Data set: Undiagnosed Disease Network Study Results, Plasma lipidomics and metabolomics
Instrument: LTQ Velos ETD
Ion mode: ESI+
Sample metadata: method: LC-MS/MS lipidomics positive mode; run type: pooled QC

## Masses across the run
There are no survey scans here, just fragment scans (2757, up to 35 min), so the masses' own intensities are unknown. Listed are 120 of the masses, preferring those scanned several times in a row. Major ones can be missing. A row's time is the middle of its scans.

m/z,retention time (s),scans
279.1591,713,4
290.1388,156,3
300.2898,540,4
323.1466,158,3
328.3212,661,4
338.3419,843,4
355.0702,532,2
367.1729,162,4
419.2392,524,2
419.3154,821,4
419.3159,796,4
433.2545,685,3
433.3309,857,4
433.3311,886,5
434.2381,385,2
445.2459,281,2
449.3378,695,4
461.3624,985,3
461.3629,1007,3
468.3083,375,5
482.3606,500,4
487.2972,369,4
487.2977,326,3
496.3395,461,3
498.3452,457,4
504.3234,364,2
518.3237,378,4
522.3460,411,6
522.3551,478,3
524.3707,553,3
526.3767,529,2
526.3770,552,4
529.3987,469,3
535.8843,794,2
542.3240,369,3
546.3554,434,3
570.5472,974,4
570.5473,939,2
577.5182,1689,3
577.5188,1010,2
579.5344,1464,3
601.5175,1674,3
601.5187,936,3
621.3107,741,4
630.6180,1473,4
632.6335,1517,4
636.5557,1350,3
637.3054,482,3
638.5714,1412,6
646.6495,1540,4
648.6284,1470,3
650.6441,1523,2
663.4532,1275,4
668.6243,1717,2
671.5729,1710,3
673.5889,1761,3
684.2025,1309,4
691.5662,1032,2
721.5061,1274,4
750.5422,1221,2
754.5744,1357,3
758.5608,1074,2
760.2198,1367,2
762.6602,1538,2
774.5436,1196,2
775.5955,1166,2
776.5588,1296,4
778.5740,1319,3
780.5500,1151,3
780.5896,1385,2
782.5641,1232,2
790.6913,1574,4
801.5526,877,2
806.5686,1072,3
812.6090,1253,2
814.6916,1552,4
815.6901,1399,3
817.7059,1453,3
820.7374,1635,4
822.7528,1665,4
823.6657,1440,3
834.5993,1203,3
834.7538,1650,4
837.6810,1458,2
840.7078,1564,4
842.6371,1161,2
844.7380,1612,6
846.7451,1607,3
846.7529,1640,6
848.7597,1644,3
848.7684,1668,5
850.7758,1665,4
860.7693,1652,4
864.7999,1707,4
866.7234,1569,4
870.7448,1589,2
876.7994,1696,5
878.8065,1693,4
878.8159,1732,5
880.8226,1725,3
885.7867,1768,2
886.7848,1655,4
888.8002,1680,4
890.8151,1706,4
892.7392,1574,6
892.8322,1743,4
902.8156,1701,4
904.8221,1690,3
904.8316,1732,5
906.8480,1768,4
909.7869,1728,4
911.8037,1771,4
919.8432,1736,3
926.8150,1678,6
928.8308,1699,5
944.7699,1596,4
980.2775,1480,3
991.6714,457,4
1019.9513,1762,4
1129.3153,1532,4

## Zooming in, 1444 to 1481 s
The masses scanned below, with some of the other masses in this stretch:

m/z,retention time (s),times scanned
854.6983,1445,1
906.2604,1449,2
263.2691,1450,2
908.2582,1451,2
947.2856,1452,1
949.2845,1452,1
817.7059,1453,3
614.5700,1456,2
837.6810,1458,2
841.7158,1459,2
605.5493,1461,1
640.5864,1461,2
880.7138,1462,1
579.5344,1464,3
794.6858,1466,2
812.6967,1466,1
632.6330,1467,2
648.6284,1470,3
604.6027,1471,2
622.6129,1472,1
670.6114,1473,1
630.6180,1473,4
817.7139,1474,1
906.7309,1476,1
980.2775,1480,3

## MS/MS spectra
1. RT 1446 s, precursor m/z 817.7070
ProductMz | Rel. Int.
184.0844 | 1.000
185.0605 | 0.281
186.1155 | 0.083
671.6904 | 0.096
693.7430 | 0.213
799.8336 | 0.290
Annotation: Tentative composition C47H96N2O6P+. The selected precursor is its M+2 isotope peak. Estimated probability 0.62.

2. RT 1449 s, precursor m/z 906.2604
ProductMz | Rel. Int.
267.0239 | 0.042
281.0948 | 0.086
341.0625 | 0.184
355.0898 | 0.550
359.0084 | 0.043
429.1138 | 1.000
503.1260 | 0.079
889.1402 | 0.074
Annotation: Reads as siloxane background ion. A better scan would help confirm this. Estimated probability 0.93.

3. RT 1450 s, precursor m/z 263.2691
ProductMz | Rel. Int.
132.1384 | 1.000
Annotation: Tentative composition C14H35N2O2+. Estimated probability 0.74.
Assigned peaks: 132.1384 C7H18NO+ (C7H17NO lost)

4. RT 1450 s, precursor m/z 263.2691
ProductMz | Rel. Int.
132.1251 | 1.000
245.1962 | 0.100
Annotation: Tentative composition C14H35N2O2+. A better scan would help confirm this. Estimated probability 0.73.

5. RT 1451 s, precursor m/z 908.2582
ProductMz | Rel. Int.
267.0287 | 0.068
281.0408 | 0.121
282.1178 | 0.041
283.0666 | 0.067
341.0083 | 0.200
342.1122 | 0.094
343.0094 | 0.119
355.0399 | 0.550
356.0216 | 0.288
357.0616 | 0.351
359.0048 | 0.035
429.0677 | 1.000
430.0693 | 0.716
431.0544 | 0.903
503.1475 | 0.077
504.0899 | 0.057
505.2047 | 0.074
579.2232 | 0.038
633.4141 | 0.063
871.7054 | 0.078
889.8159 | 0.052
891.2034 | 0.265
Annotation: Reads as siloxane background ion. A better scan would help confirm this. Estimated probability 0.93.

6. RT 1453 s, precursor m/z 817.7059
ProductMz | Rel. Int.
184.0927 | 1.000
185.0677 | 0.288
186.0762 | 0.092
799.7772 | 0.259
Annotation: Tentative composition C47H96N2O6P+. The selected precursor is its M+2 isotope peak.

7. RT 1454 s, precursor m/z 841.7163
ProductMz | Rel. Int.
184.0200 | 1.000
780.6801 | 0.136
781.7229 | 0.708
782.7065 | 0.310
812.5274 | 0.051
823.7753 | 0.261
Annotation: Tentative composition C49H98N2O6P+. A better scan would help confirm this.

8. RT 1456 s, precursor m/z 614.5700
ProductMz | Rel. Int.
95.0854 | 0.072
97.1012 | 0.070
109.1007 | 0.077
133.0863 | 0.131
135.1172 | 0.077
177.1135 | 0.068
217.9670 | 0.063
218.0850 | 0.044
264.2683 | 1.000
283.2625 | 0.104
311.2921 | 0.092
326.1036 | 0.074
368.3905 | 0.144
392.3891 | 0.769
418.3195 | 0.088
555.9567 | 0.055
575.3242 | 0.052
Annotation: Tentative composition C37H76NO5+. Estimated probability 0.57.
Assigned peaks: 283.2625 C18H35O2+; 264.2683 C18H34N+; 135.1172 C10H15+; 109.1007 C8H13+; 97.1012 C7H13+; 95.0854 C7H11+

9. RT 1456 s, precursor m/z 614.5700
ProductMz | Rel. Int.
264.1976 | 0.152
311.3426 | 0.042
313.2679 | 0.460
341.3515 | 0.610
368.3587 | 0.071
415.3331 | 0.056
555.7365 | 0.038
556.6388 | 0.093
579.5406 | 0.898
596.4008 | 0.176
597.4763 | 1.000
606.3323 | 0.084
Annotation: Tentative composition C37H76NO5+.

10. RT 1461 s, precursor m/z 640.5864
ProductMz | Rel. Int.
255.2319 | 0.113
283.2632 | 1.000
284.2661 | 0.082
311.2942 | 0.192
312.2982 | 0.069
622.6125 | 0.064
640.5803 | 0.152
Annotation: Tentative composition C39H78NO5+.
Assigned peaks: 640.5803 C39H78NO5+ precursor; 311.2942 C20H39O2+; 283.2632 C18H35O2+; 255.2319 C16H31O2+

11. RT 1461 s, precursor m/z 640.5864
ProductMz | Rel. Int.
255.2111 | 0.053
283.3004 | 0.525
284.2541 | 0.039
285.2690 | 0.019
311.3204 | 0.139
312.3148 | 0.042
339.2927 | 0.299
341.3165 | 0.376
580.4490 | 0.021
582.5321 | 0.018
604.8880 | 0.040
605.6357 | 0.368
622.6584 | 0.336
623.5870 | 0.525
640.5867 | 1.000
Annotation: Tentative composition C39H78NO5+. Estimated probability 0.76.
Assigned peaks: 640.5867 C39H78NO5+ precursor; 339.2927 C24H37N+•; 283.3004 C19H39O+; 255.2111 C19H27+

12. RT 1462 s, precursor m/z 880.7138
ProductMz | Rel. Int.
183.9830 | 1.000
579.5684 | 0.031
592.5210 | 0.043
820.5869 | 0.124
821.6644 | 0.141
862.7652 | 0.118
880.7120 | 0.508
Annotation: Tentative composition C52H99NO7P+. A better scan would help confirm this. Some main peaks are unassigned, so the spectrum may be mixed.

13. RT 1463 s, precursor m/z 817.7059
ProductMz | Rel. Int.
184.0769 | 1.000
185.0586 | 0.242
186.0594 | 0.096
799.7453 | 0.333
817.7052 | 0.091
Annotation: A weak lead: SM 42:1;O2, C47H95N2O6P, [M+H]+. The selected precursor is its M+2 isotope peak. Estimated probability 0.61.

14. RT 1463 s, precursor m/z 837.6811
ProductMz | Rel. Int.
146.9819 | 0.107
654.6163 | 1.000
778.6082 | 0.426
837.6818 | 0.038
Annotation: Probably SM 42:1;O2, C47H95N2O6P, as [M+Na]+. Estimated probability 0.83.
Assigned peaks: 837.6818 C47H95N2NaO6P+ precursor; 778.6082 C44H86NNaO6P+ (C3H9N lost); 146.9819 C2H5NaO4P+

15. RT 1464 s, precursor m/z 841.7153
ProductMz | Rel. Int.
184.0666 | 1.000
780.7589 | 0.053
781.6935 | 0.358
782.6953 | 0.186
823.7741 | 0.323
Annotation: Tentative composition C49H98N2O6P+. Some main peaks are unassigned, so the spectrum may be mixed.

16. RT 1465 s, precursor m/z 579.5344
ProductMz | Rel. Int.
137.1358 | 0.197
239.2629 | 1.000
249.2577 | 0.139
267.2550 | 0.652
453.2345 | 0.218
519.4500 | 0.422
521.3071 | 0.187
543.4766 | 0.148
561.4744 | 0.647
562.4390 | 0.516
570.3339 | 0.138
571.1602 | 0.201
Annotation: Ion formula C37H71O4+; adduct and structure open. A better scan would help confirm this.

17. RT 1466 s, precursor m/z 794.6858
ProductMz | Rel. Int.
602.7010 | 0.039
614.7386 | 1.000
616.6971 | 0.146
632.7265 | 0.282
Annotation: Ion formula C48H92NO7+; adduct and structure open. A better scan would help confirm this. Some main peaks are unassigned, so the spectrum may be mixed.

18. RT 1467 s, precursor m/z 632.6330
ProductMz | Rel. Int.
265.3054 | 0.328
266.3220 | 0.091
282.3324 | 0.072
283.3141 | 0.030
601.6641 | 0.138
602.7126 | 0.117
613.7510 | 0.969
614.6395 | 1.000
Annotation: Reads as inorganic or metal-containing ion. A better scan would help confirm this. Estimated probability 0.78.

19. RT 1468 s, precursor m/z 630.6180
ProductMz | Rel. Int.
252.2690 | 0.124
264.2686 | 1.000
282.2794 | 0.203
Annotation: A weak lead: Cer 42:2;O2, C42H81NO3, [M+H-H2O]+. Estimated probability 0.67.
Assigned peaks: 282.2794 C18H36NO+; 264.2686 C18H34N+; 252.2690 C17H34N+

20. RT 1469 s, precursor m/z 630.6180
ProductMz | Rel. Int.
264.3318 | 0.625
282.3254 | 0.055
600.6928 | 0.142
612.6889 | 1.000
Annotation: Ion formula C42H80NO2+; adduct and structure open. A better scan would help confirm this. Some main peaks are unassigned, so the spectrum may be mixed.

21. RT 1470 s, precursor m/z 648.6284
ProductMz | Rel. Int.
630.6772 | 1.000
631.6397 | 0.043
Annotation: Elutes with scan 19, and the two masses fit one molecule, C42H81NO3, as [M+H-H2O]+ there and [M+H]+ here. That would make the ion C42H82NO3+.

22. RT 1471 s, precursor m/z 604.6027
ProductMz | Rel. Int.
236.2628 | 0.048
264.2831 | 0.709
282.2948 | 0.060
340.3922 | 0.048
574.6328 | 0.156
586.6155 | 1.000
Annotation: Ion formula C40H78NO2+; adduct and structure open. A better scan would help confirm this. Some main peaks are unassigned, so the spectrum may be mixed.

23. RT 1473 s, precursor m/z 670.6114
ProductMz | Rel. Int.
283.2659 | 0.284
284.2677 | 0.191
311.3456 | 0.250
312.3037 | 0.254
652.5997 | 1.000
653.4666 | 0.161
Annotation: Tentative composition C42H81NNaO3+. Another ion of the same compound would help confirm this.

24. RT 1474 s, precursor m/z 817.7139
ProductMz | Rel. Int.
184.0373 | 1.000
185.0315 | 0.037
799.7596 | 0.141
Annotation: A weak lead: SM 42:0;O2, C47H97N2O6P, [M+H]+. Another ion of the same compound would help confirm this. Estimated probability 0.68.
Assigned peaks: 184.0373 C4H11NO5P+

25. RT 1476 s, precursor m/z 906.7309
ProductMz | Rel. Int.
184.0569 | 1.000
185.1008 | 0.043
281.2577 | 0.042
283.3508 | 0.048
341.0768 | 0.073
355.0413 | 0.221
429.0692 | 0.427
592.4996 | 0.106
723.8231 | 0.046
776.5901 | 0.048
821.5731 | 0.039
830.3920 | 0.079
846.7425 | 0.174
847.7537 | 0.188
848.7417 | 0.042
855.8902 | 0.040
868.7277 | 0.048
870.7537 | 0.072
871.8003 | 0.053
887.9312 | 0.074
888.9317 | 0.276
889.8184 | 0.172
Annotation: Tentative composition C54H101NO7P+. A better scan would help confirm this.

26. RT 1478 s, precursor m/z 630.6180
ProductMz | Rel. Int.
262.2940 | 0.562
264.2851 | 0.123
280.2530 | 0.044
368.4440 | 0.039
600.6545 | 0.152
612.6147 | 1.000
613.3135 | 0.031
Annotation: Tentative composition C42H80NO2+. A better scan would help confirm this.

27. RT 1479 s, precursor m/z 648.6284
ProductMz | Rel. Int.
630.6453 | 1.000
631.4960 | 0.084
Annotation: Comes out with scan 19, and together they fit one molecule, C42H81NO3, as [M+H-H2O]+ there and [M+H]+ here. The ion is then C42H82NO3+.

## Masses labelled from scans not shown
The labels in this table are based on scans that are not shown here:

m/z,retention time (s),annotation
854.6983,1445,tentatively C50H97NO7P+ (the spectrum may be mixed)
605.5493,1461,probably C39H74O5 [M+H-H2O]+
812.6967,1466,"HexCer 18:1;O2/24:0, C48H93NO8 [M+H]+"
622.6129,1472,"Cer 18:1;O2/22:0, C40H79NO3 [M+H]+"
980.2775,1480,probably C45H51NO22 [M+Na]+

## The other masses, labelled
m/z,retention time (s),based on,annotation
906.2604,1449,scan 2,probably a siloxane background ion
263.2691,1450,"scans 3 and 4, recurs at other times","tentatively C14H35N2O2+ (perhaps background, or a peak's tail)"
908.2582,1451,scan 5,probably a siloxane background ion
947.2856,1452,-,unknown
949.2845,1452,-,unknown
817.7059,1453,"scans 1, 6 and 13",perhaps an isotope peak of C47H96N2O6P+
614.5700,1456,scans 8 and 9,tentatively C37H76NO5+
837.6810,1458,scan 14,"likely SM 42:1;O2, C47H95N2O6P [M+Na]+"
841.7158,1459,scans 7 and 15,tentatively C49H98N2O6P+
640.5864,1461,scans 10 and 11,tentatively C39H78NO5+
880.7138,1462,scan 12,tentatively C52H99NO7P+ (the spectrum may be mixed)
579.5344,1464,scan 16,probably C37H71O4+
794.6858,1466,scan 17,probably C48H92NO7+ (the spectrum may be mixed)
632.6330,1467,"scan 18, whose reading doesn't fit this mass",unknown
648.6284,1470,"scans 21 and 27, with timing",probably [M+H]+ of the molecule that gives 630.6180 (tentatively Cer 42:2;O2)
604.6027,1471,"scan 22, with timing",probably [M+H-H2O]+ of the molecule that gives 622.6129 (Cer 18:1;O2/22:0)
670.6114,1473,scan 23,tentatively C42H81NNaO3+
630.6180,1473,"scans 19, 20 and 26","tentatively Cer 42:2;O2, C42H81NO3 [M+H-H2O]+"
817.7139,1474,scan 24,"tentatively SM 42:0;O2, C47H97N2O6P [M+H]+"
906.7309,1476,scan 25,tentatively C54H101NO7P+

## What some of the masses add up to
- At 1472 s, 2 masses probably come from one molecule, Cer 18:1;O2/22:0 (C40H79NO3): 622.6129 [M+H]+ and 604.6027 [M+H-H2O]+.
- At 1473 s, 2 masses probably come from one molecule, tentatively Cer 42:2;O2 (C42H81NO3): 630.6180 [M+H-H2O]+ and 648.6284 [M+H]+.